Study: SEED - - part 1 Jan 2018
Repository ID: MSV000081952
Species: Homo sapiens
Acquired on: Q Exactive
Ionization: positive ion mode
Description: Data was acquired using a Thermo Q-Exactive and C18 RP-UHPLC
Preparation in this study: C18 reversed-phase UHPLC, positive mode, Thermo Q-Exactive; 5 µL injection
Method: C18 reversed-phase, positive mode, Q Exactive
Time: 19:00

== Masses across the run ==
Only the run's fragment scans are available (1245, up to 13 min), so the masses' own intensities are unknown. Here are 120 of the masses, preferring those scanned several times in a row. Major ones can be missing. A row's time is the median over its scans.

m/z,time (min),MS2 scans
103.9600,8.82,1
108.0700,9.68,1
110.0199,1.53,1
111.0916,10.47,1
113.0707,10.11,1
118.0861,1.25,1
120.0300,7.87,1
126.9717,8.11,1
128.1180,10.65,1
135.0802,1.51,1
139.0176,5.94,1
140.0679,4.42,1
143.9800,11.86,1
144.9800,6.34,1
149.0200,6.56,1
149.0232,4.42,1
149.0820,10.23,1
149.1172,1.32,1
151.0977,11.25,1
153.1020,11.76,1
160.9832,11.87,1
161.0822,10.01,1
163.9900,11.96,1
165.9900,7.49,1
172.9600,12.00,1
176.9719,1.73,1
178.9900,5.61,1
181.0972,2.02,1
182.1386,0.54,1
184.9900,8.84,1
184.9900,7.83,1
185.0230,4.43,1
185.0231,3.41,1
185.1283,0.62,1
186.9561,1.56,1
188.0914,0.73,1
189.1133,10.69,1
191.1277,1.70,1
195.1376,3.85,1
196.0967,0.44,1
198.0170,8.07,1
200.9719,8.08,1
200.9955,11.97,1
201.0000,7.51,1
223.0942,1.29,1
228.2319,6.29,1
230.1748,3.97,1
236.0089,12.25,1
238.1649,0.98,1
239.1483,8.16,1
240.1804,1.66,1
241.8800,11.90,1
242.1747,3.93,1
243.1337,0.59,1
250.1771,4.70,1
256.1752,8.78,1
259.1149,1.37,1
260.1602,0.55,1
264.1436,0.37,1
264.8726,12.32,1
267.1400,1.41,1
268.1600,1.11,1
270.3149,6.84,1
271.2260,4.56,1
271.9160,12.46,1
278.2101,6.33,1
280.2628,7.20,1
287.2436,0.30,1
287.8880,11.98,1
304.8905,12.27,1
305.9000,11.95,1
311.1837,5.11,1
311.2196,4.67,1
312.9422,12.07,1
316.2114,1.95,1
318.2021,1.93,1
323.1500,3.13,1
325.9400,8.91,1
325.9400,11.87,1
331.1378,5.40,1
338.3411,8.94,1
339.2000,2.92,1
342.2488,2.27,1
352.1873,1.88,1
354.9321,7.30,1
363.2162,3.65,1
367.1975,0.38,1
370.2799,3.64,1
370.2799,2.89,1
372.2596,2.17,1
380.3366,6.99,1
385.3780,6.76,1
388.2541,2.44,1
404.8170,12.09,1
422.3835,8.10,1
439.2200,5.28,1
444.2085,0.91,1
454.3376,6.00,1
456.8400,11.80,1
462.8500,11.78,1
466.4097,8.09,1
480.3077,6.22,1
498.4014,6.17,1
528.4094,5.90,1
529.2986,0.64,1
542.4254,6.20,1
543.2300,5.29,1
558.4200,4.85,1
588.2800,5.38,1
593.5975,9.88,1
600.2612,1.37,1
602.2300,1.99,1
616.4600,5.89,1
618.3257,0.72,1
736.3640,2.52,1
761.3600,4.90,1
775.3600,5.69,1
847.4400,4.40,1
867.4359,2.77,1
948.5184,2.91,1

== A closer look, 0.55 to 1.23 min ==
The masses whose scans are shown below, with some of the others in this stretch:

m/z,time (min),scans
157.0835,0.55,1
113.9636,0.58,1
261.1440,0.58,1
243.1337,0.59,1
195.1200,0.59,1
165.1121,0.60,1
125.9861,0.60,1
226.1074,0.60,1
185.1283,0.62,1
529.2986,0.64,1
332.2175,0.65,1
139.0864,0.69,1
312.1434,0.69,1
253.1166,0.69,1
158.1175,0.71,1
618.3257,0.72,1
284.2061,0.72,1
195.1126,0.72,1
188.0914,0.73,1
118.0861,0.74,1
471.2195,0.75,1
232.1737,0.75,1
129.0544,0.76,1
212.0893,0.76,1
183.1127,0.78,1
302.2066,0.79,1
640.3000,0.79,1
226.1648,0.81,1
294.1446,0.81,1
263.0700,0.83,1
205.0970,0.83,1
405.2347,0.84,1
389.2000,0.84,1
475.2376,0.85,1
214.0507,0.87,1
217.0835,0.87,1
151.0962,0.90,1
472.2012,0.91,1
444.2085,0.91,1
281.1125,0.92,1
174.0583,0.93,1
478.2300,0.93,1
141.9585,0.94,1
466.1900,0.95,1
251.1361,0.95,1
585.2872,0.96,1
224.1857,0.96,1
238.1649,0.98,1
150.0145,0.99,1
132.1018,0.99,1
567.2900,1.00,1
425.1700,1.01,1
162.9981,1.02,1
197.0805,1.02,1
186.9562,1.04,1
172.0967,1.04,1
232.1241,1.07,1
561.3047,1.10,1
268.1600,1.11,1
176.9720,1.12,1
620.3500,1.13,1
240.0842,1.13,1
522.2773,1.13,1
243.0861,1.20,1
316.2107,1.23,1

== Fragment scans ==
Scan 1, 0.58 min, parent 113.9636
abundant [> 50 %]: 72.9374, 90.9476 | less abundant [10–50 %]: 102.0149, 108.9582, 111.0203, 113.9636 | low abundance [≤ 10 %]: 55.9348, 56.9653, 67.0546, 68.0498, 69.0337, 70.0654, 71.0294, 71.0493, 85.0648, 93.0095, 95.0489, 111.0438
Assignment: Probably not a sample metabolite as such: iron adduct ion, FeC2H4NO+. A better scan would help confirm this. (p = 0.95)

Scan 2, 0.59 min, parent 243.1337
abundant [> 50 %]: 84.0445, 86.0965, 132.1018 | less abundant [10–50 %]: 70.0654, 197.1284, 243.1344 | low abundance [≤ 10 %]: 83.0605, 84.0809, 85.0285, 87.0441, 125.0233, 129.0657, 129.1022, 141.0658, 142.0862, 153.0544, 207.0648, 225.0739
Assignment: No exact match. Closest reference: Pyroglutamylvaline, CC(C)C(NC(=O)C1CCC(=O)N1)C(=O)O ([M+H]+ 229.1183), shifted by +14.0157 (+CH2). (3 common, 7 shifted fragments) So [M+H]+ of C11H18N2O4. The scaffold is a hypothesis.
Assigned peaks:
70.0654: C4H8N+ loss of C7H11NO4
84.0445: C4H6NO+ loss of C7H13NO3
84.0809: C5H10N+ loss of C6H9NO4
86.0965: C5H12N+ loss of C6H7NO4
129.0657: C5H9N2O2+ loss of C6H10O2
132.1018: C6H14NO2+ loss of C5H5NO2
197.1284: C10H17N2O2+ loss of CH2O2
243.1344: C11H19N2O4+ (precursor)

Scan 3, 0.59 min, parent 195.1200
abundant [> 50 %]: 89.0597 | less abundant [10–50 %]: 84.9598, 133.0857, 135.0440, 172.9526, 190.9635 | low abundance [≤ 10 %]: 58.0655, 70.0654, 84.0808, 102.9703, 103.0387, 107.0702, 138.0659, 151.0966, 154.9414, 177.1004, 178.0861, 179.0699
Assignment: Unknown.

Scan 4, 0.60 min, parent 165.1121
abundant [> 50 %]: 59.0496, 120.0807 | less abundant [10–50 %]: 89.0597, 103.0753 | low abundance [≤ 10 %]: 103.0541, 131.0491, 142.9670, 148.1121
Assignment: Low-mass fragments fit 120.0807 C8H10N+, 103.0753 C5H11O2+, 89.0597 C4H9O2+, 59.0496 C3H7O+.

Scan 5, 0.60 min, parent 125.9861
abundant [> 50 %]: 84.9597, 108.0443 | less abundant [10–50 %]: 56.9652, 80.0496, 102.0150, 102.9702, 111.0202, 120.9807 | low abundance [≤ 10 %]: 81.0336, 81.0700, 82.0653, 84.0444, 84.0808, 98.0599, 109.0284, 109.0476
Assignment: Probably not a sample metabolite as such: calcium adduct ion, CaC3H4NO2+. (p = 0.65)

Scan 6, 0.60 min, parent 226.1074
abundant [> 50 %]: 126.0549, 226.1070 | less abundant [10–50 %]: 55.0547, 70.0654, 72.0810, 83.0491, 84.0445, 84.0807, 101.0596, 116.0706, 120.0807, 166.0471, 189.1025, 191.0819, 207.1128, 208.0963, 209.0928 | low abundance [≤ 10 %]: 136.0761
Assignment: Elutes with scan 2, and together they fit one molecule, C11H18N2O4, as [M+H]+ there and [M+H-NH3]+ here. The ion is then C11H16NO4+.
Candidates for C11H15NO4 [M+H]+, with the chance of each:
5-(3-hydroxy-2-methyl-4-oxo-1-pyridinyl)pentanoic acid, Cc1c(O)c(=O)ccn1CCCCC(=O)O: 0.10
Cc1c(O)c(=O)ccn1C1CCC(CO)O1: 0.03
none of these: 0.87
Assigned peaks:
55.0547: C4H7+ loss of C7H9NO4
70.0654: C4H8N+ loss of C7H8O4
72.0810: C4H10N+ loss of C7H6O4
83.0491: C5H7O+ loss of C6H9NO3
84.0445: C4H6NO+ loss of C7H10O3
84.0807: C5H10N+ loss of C6H6O4
101.0596: C5H9O2+ loss of C6H7NO2
116.0706: C5H10NO2+ loss of C6H6O2
120.0807: C8H10N+ loss of C3H6O4
126.0549: C6H8NO2+ loss of C5H8O2
136.0761: C8H10NO+ loss of C3H6O3
208.0963: C11H14NO3+ loss of H2O
226.1070: C11H16NO4+ (precursor)

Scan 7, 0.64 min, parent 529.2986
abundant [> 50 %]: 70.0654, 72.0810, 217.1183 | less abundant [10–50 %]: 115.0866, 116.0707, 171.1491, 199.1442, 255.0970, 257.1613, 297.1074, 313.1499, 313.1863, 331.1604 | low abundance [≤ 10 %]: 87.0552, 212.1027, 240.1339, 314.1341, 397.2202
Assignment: C23H41N6O8+; most likely C23H40N6O8 as [M+H]+. No structure assigned. (p = 0.95). Likely class: Polypeptides.
Candidates for C23H40N6O8 [M+H]+, with the chance of each:
CC(C)C(N)C(=O)NC(C(=O)NC(CC(N)=O)C(=O)N1CCCC1C(=O)NC(C(=O)O)C(C)O)C(C)C (in silico): 0.17
none of these: 0.83
Assigned peaks:
70.0654: C4H8N+
72.0810: C4H10N+
87.0552: C3H7N2O+
115.0866: C5H11N2O+
116.0707: C5H10NO2+
171.1491: C9H19N2O+
199.1442: C10H19N2O2+
212.1027: C9H14N3O3+
217.1183: C9H17N2O4+
240.1339: C11H18N3O3+
255.0970: C11H15N2O5+
257.1613: C11H21N4O3+
297.1074: C13H17N2O6+
313.1499: C13H21N4O5+
314.1341: C13H20N3O6+
331.1604: C13H23N4O6+ loss of C10H18N2O2
397.2202: C17H29N6O5+ loss of C6H12O3

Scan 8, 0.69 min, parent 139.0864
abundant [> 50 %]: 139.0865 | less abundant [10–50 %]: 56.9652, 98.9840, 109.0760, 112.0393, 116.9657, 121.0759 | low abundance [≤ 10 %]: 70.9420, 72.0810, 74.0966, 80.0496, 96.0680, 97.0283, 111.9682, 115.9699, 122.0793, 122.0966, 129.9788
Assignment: C7H11N2O+; most likely C7H10N2O as [M+H]+. No structure assigned.

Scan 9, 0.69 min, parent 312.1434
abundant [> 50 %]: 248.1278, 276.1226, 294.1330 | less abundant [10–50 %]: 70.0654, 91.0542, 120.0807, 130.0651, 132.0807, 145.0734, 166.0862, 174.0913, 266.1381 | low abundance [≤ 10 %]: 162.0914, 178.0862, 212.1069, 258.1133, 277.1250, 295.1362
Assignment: C15H22NO6+; most likely C15H21NO6 as [M+H]+. No structure assigned. (p = 0.99).
Candidates for C15H21NO6 [M+H]+, with the chance of each:
CC1OC(O)(CNC(Cc2ccccc2)C(=O)O)C(O)C1O (in silico): 0.13
none of these: 0.87
Assigned peaks:
70.0654: C4H8N+
91.0542: C7H7+
120.0807: C8H10N+ loss of C7H12O6
130.0651: C9H8N+ loss of C6H14O6
132.0807: C9H10N+ loss of C6H12O6
162.0914: C10H12NO+ loss of C5H10O5
166.0862: C9H12NO2+ loss of C6H10O4
174.0913: C11H12NO+ loss of C4H10O5
178.0862: C10H12NO2+ loss of C5H10O4
212.1069: C14H14NO+
248.1278: C14H18NO3+ loss of CH2O2 + H2O
258.1133: C15H16NO3+ loss of 3 H2O
266.1381: C14H20NO4+ loss of CH2O2
276.1226: C15H18NO4+ loss of 2 H2O
294.1330: C15H20NO5+ loss of H2O

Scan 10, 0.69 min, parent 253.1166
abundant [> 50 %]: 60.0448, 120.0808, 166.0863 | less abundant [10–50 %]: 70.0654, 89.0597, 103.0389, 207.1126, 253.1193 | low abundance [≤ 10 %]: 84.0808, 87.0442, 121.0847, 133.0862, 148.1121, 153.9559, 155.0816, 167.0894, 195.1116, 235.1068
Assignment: Formula C12H16N2O4, ion [M+H]+. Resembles Ser-phe (NC(CO)C(=O)NC(Cc1ccccc1)C(=O)O) but not peak for peak; possibly an isomer. Belongs to Organic acids and derivatives > Carboxylic acids and derivatives.
Assigned peaks:
60.0448: C2H6NO+ loss of C10H11NO3
70.0654: C4H8N+ loss of C8H9NO4
84.0808: C5H10N+ loss of C7H7NO4
120.0808: C8H10N+ loss of C4H7NO4
166.0863: C9H12NO2+ loss of C3H5NO2
207.1126: C11H15N2O2+ loss of CH2O2
235.1068: C12H15N2O3+ loss of H2O
253.1193: C12H17N2O4+ (precursor)

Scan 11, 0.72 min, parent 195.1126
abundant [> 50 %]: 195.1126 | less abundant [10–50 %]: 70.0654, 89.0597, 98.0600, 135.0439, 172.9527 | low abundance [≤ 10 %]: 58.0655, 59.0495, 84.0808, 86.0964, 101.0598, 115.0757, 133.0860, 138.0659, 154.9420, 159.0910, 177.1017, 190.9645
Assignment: Ion formula C10H15N2O2+; adduct and structure open. Possibly formed in the source. (p = 0.99).
Assigned peaks:
58.0655: C3H8N+ loss of C7H7NO2
59.0495: C3H7O+ loss of C7H8N2O
70.0654: C4H8N+ loss of C6H7NO2
84.0808: C5H10N+ loss of C5H5NO2
86.0964: C5H12N+ loss of C5H3NO2
98.0600: C5H8NO+ loss of C5H7NO
101.0598: C5H9O2+ loss of C5H6N2
115.0757: C6H11O2+ loss of C4H4N2
135.0439: C8H7O2+ loss of C2H8N2
159.0910: C10H11N2+ loss of 2 H2O
177.1017: C10H13N2O+ loss of H2O
195.1126: C10H15N2O2+ (precursor)

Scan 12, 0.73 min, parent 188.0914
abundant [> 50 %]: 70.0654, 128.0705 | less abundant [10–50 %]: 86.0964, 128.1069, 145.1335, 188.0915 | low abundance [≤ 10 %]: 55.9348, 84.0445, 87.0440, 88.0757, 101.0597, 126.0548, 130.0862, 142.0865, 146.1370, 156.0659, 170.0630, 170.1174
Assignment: C8H14NO4+; most likely C8H13NO4 as [M+H]+. No structure assigned. (p = 0.94).
Assigned peaks:
70.0654: C4H8N+ loss of C4H6O4
84.0445: C4H6NO+ loss of C4H8O3
86.0964: C5H12N+ loss of C3H2O4
87.0440: C4H7O2+ loss of C4H7NO2
88.0757: C4H10NO+ loss of C4H4O3
101.0597: C5H9O2+ loss of C3H5NO2
128.0705: C6H10NO2+ loss of C2H4O2
156.0659: C7H10NO3+ loss of CH4O
188.0915: C8H14NO4+ (precursor)

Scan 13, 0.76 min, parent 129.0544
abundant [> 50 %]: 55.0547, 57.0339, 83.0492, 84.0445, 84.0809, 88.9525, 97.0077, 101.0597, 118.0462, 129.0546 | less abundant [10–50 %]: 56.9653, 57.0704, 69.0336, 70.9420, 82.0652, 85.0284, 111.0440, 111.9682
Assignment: Precursor loses H2O to 111.0440, CO to 101.0597, CH2O2 to 83.0492, C2H2O3 to 55.0547. Low-mass fragments fit 111.0440 C6H7O2+, 101.0597 C5H9O2+, 85.0284 C4H5O2+, 84.0445 C4H6NO+, 83.0492 C5H7O+, 69.0336 C4H5O+, 57.0704 C4H9+, 57.0339 C3H5O+, 55.0547 C4H7+.

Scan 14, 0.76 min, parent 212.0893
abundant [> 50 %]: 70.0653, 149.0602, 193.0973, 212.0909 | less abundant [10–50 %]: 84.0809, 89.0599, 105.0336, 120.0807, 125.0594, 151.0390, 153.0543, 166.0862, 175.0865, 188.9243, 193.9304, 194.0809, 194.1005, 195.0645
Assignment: Low-mass fragments fit 89.0599 C4H9O2+, 84.0809 C5H10N+, 70.0653 C4H8N+.

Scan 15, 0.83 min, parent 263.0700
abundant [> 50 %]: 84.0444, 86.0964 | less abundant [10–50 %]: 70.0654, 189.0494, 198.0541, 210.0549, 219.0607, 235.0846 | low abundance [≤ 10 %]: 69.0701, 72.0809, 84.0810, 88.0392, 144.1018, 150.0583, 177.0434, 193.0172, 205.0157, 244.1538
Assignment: Low-mass fragments fit 86.0964 C5H12N+, 84.0444 C4H6NO+, 70.0654 C4H8N+.

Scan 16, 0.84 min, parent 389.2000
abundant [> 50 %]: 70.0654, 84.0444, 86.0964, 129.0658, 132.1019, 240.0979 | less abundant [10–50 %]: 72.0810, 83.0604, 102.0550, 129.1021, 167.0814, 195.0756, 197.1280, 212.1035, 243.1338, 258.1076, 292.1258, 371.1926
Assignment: Low-mass fragments fit 167.0814 C8H11N2O2+, 132.1019 C6H14NO2+, 129.1021 C6H13N2O+, 129.0658 C5H9N2O2+, 102.0550 C4H8NO2+, 86.0964 C5H12N+, 84.0444 C4H6NO+, 83.0604 C4H7N2+, 72.0810 C4H10N+, 70.0654 C4H8N+. Ranked ion formulas (unconfirmed): C14H30N4NaO7+, score 0.14.

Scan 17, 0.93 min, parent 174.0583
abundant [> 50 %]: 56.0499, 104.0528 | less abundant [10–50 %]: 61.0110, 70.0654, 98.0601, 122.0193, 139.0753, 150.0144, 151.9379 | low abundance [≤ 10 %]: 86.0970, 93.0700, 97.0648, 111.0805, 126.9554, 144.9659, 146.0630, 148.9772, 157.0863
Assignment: [M+H-H2O]+ of C7H13NO3S; a weak lead is N-acetyl-dl-methionine, CSCCC(NC(C)=O)C(=O)O or something close to it. (p = 0.51).
Candidates for C7H13NO3S [M+H-H2O]+, with the chance of each:
N-acetyl-dl-methionine, CSCCC(NC(C)=O)C(=O)O: 0.45
none of these: 0.55
Assigned peaks:
56.0499: C3H6N+ loss of C4H6O2S
61.0110: C2H5S+ loss of C5H7NO2
70.0654: C4H8N+ loss of C3H4O2S
86.0970: C5H12N+ loss of C2O2S
93.0700: C7H9+ loss of H3NO2S
97.0648: C6H9O+ loss of CH3NOS
98.0601: C5H8NO+ loss of C2H4OS
104.0528: C4H10NS+ loss of C3H2O2
111.0805: C7H11O+ loss of HNOS
122.0193: C7H6S+•
146.0630: C6H12NOS+ loss of CO

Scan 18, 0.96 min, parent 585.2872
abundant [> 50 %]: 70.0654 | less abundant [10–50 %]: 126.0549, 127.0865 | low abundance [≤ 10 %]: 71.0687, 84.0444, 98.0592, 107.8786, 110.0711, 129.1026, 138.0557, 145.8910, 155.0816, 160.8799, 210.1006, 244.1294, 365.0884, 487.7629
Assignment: Low-mass fragments fit 155.0816 C7H11N2O2+, 127.0865 C6H11N2O+, 126.0549 C6H8NO2+, 110.0711 C5H8N3+, 84.0444 C4H6NO+, 70.0654 C4H8N+.

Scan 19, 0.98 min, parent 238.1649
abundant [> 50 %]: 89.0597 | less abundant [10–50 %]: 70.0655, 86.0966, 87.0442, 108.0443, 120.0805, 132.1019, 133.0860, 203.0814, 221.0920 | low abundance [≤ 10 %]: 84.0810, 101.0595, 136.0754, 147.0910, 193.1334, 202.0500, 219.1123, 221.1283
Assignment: Best ion formula, uncertain: C10H24NO5+. (p = 0.76).
Candidates for C10H20O5 [M+NH4]+, with the chance of each:
15-Crown-5, C1COCCOCCOCCOCCO1: 0.28
none of these: 0.72
Assigned peaks:
70.0655: C4H8N+
84.0810: C5H10N+
86.0966: C5H12N+ loss of C5H12O5
87.0442: C4H7O2+
89.0597: C4H9O2+ loss of C6H15NO3
101.0595: C5H9O2+
108.0443: C6H6NO+
120.0805: C8H10N+
132.1019: C6H14NO2+ loss of C4H10O3
133.0860: C6H13O3+ loss of C4H11NO2
136.0754: C8H10NO+

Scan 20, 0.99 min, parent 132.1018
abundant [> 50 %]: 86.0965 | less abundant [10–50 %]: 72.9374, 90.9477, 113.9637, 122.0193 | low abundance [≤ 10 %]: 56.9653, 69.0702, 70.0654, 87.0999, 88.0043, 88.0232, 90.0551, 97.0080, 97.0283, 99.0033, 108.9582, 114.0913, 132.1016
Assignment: C6H14NO2+; most likely C6H13NO2 as [M+H]+. No structure assigned.

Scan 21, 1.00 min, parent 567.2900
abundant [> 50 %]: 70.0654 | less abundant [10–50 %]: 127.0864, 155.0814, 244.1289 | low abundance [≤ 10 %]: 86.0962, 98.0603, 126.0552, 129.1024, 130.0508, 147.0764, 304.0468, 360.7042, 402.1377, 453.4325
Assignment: Low-mass fragments fit 155.0814 C7H11N2O2+, 147.0764 C5H11N2O3+, 129.1024 C6H13N2O+, 127.0864 C6H11N2O+, 126.0552 C6H8NO2+, 98.0603 C5H8NO+, 70.0654 C4H8N+. Ranked ion formulas (unconfirmed): C28H43N2O10+, score 0.30.

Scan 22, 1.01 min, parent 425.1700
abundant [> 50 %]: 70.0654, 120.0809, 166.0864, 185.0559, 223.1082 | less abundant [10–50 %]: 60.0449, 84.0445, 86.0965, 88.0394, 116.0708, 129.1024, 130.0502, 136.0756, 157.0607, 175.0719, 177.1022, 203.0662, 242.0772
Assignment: Ranked ion formulas (unconfirmed): C23H25N2O6+, score 0.70; C19H26KN6O3+, score 0.08. Top candidate: [M+H]+ of C23H24N2O6. Under C23H25N2O6+: assigned ions: 223.1082 C11H15N2O3+, 203.0662 C7H11N2O5+, 185.0559 C7H9N2O4+, 177.1022 C10H13N2O+, 175.0719 C6H11N2O4+, 166.0864 C9H12NO2+, 157.0607 C6H9N2O3+, 136.0756 C8H10NO+, 130.0502 C5H8NO3+, 129.1024 C6H13N2O+, 120.0809 C8H10N+, 116.0708 C5H10NO2+, 88.0394 C3H6NO2+, 86.0965 C5H12N+, 84.0445 C4H6NO+, 70.0654 C4H8N+, 60.0449 C2H6NO+.

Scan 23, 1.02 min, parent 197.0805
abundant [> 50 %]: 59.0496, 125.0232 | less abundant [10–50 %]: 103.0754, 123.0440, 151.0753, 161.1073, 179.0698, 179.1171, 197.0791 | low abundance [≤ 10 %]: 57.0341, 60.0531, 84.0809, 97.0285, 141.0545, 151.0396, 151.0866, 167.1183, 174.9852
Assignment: Best ion formula, uncertain: C10H13O4+. (p = 0.82).
Assigned peaks:
57.0341: C3H5O+ loss of C7H8O3
59.0496: C3H7O+ loss of C7H6O3
97.0285: C5H5O2+ loss of C5H8O2
123.0440: C7H7O2+ loss of C3H6O2
125.0232: C6H5O3+ loss of C4H8O
141.0545: C7H9O3+ loss of C3H4O
151.0753: C9H11O2+ loss of CH2O2
179.0698: C10H11O3+ loss of H2O
197.0791: C10H13O4+ (precursor)

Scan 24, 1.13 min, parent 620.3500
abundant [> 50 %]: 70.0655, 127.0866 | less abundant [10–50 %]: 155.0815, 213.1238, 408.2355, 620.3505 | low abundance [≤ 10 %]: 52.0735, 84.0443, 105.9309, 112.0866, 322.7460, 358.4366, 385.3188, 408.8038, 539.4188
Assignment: C28H46N9O7+; most likely C28H45N9O7 as [M+H]+. No structure assigned. (p = 0.98). Likely class: Polypeptides.
Candidates for C28H45N9O7 [M+H]+, with the chance of each:
NCC(=O)N1CCCC1C(=O)NC(CCCN=C(N)N)C(=O)N1CCCC1C(=O)N1CCCC1C(=O)N1CCCC1C(=O)O: 0.36
none of these: 0.64
Assigned peaks:
70.0655: C4H8N+
84.0443: C4H6NO+
112.0866: C5H10N3+
127.0866: C6H11N2O+
155.0815: C7H11N2O2+
213.1238: C10H17N2O3+
408.2355: C18H30N7O4+
620.3505: C28H46N9O7+ (precursor)

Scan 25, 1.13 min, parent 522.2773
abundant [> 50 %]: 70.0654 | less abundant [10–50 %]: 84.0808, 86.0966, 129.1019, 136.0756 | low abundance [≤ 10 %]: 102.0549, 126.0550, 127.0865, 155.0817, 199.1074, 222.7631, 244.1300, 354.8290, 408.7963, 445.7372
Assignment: Low-mass fragments fit 155.0817 C7H11N2O2+, 136.0756 C8H10NO+, 129.1019 C6H13N2O+, 127.0865 C6H11N2O+, 126.0550 C6H8NO2+, 102.0549 C4H8NO2+, 86.0966 C5H12N+, 84.0808 C5H10N+, 70.0654 C4H8N+.

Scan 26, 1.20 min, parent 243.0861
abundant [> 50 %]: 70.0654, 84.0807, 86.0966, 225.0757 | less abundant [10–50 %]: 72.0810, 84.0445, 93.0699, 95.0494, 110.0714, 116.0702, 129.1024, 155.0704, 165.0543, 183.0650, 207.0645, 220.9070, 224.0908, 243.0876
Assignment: Precursor loses H2O to 225.0757, 2 H2O to 207.0645, C2H4O2 to 183.0650. Low-mass fragments fit 155.0704 C8H11O3+, 110.0714 C5H8N3+, 95.0494 C6H7O+, 93.0699 C7H9+, 84.0807 C5H10N+, 84.0445 C4H6NO+, 72.0810 C4H10N+, 70.0654 C4H8N+.

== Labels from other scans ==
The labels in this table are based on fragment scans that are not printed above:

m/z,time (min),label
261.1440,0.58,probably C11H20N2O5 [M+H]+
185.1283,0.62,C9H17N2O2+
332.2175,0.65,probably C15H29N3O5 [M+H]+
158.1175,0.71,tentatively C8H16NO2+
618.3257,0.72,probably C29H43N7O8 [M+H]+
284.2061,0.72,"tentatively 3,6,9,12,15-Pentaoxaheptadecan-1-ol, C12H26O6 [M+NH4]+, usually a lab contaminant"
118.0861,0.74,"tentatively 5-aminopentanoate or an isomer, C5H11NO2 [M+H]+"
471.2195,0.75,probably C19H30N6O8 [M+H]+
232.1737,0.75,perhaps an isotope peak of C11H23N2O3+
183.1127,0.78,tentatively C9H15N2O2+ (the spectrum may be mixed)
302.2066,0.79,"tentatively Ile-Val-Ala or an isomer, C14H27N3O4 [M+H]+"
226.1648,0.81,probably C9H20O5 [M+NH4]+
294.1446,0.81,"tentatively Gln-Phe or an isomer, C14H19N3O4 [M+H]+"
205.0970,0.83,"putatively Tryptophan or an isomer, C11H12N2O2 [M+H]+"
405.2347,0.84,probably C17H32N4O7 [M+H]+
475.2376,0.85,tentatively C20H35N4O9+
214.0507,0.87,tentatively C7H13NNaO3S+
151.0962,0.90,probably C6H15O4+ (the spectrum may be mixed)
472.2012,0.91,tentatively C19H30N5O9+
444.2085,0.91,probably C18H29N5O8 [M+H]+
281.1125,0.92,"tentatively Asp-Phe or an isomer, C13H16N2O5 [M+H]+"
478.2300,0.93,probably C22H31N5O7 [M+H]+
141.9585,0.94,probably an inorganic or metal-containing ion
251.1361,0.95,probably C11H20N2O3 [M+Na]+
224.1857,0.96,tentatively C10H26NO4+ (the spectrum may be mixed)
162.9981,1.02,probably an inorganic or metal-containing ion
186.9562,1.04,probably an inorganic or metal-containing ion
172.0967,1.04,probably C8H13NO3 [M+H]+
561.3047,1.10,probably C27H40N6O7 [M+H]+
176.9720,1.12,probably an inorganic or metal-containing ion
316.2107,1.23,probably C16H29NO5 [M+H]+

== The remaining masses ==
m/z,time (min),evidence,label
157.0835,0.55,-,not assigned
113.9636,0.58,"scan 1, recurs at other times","probably an iron adduct ion (perhaps background, or a peak's tail)"
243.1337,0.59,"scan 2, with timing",probably [M+H-H2O]+ of the molecule that gives 261.1440 (C11H20N2O5)
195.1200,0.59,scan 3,not assigned
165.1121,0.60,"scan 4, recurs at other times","not assigned (perhaps background, or a peak's tail)"
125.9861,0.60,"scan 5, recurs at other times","probably a calcium adduct ion (perhaps background, or a peak's tail)"
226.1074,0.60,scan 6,tentatively C11H16NO4+
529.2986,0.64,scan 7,probably C23H40N6O8 [M+H]+
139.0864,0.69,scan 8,probably C7H10N2O [M+H]+
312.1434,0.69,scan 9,probably C15H21NO6 [M+H]+
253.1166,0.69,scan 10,"tentatively Ser-phe or an isomer, C12H16N2O4 [M+H]+"
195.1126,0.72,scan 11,C10H15N2O2+
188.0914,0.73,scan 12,probably C8H13NO4 [M+H]+
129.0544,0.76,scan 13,not assigned
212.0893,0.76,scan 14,not assigned
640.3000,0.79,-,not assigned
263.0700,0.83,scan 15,not assigned
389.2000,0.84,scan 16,not assigned
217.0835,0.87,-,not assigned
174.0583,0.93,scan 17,"tentatively N-acetyl-dl-methionine or an isomer, C7H13NO3S [M+H-H2O]+"
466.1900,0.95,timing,probably [M+Na]+ of the molecule that gives 444.2085 (C18H29N5O8)
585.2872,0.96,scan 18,not assigned
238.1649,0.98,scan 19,tentatively C10H24NO5+
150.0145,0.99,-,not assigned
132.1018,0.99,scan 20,probably C6H13NO2 [M+H]+
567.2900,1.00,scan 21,not assigned
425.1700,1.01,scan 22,not assigned
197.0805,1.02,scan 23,tentatively C10H13O4+
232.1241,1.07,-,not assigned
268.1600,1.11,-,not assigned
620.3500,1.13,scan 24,probably C28H45N9O7 [M+H]+
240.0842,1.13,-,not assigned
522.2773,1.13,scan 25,not assigned
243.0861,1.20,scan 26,not assigned

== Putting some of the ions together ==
- At 0.58 min, 2 masses probably come from one molecule, C11H20N2O5: 261.1440 [M+H]+ and 243.1337 [M+H-H2O]+.
- At 0.91 min, 2 masses probably come from one molecule, C18H29N5O8: 444.2085 [M+H]+ and 466.1900 [M+Na]+.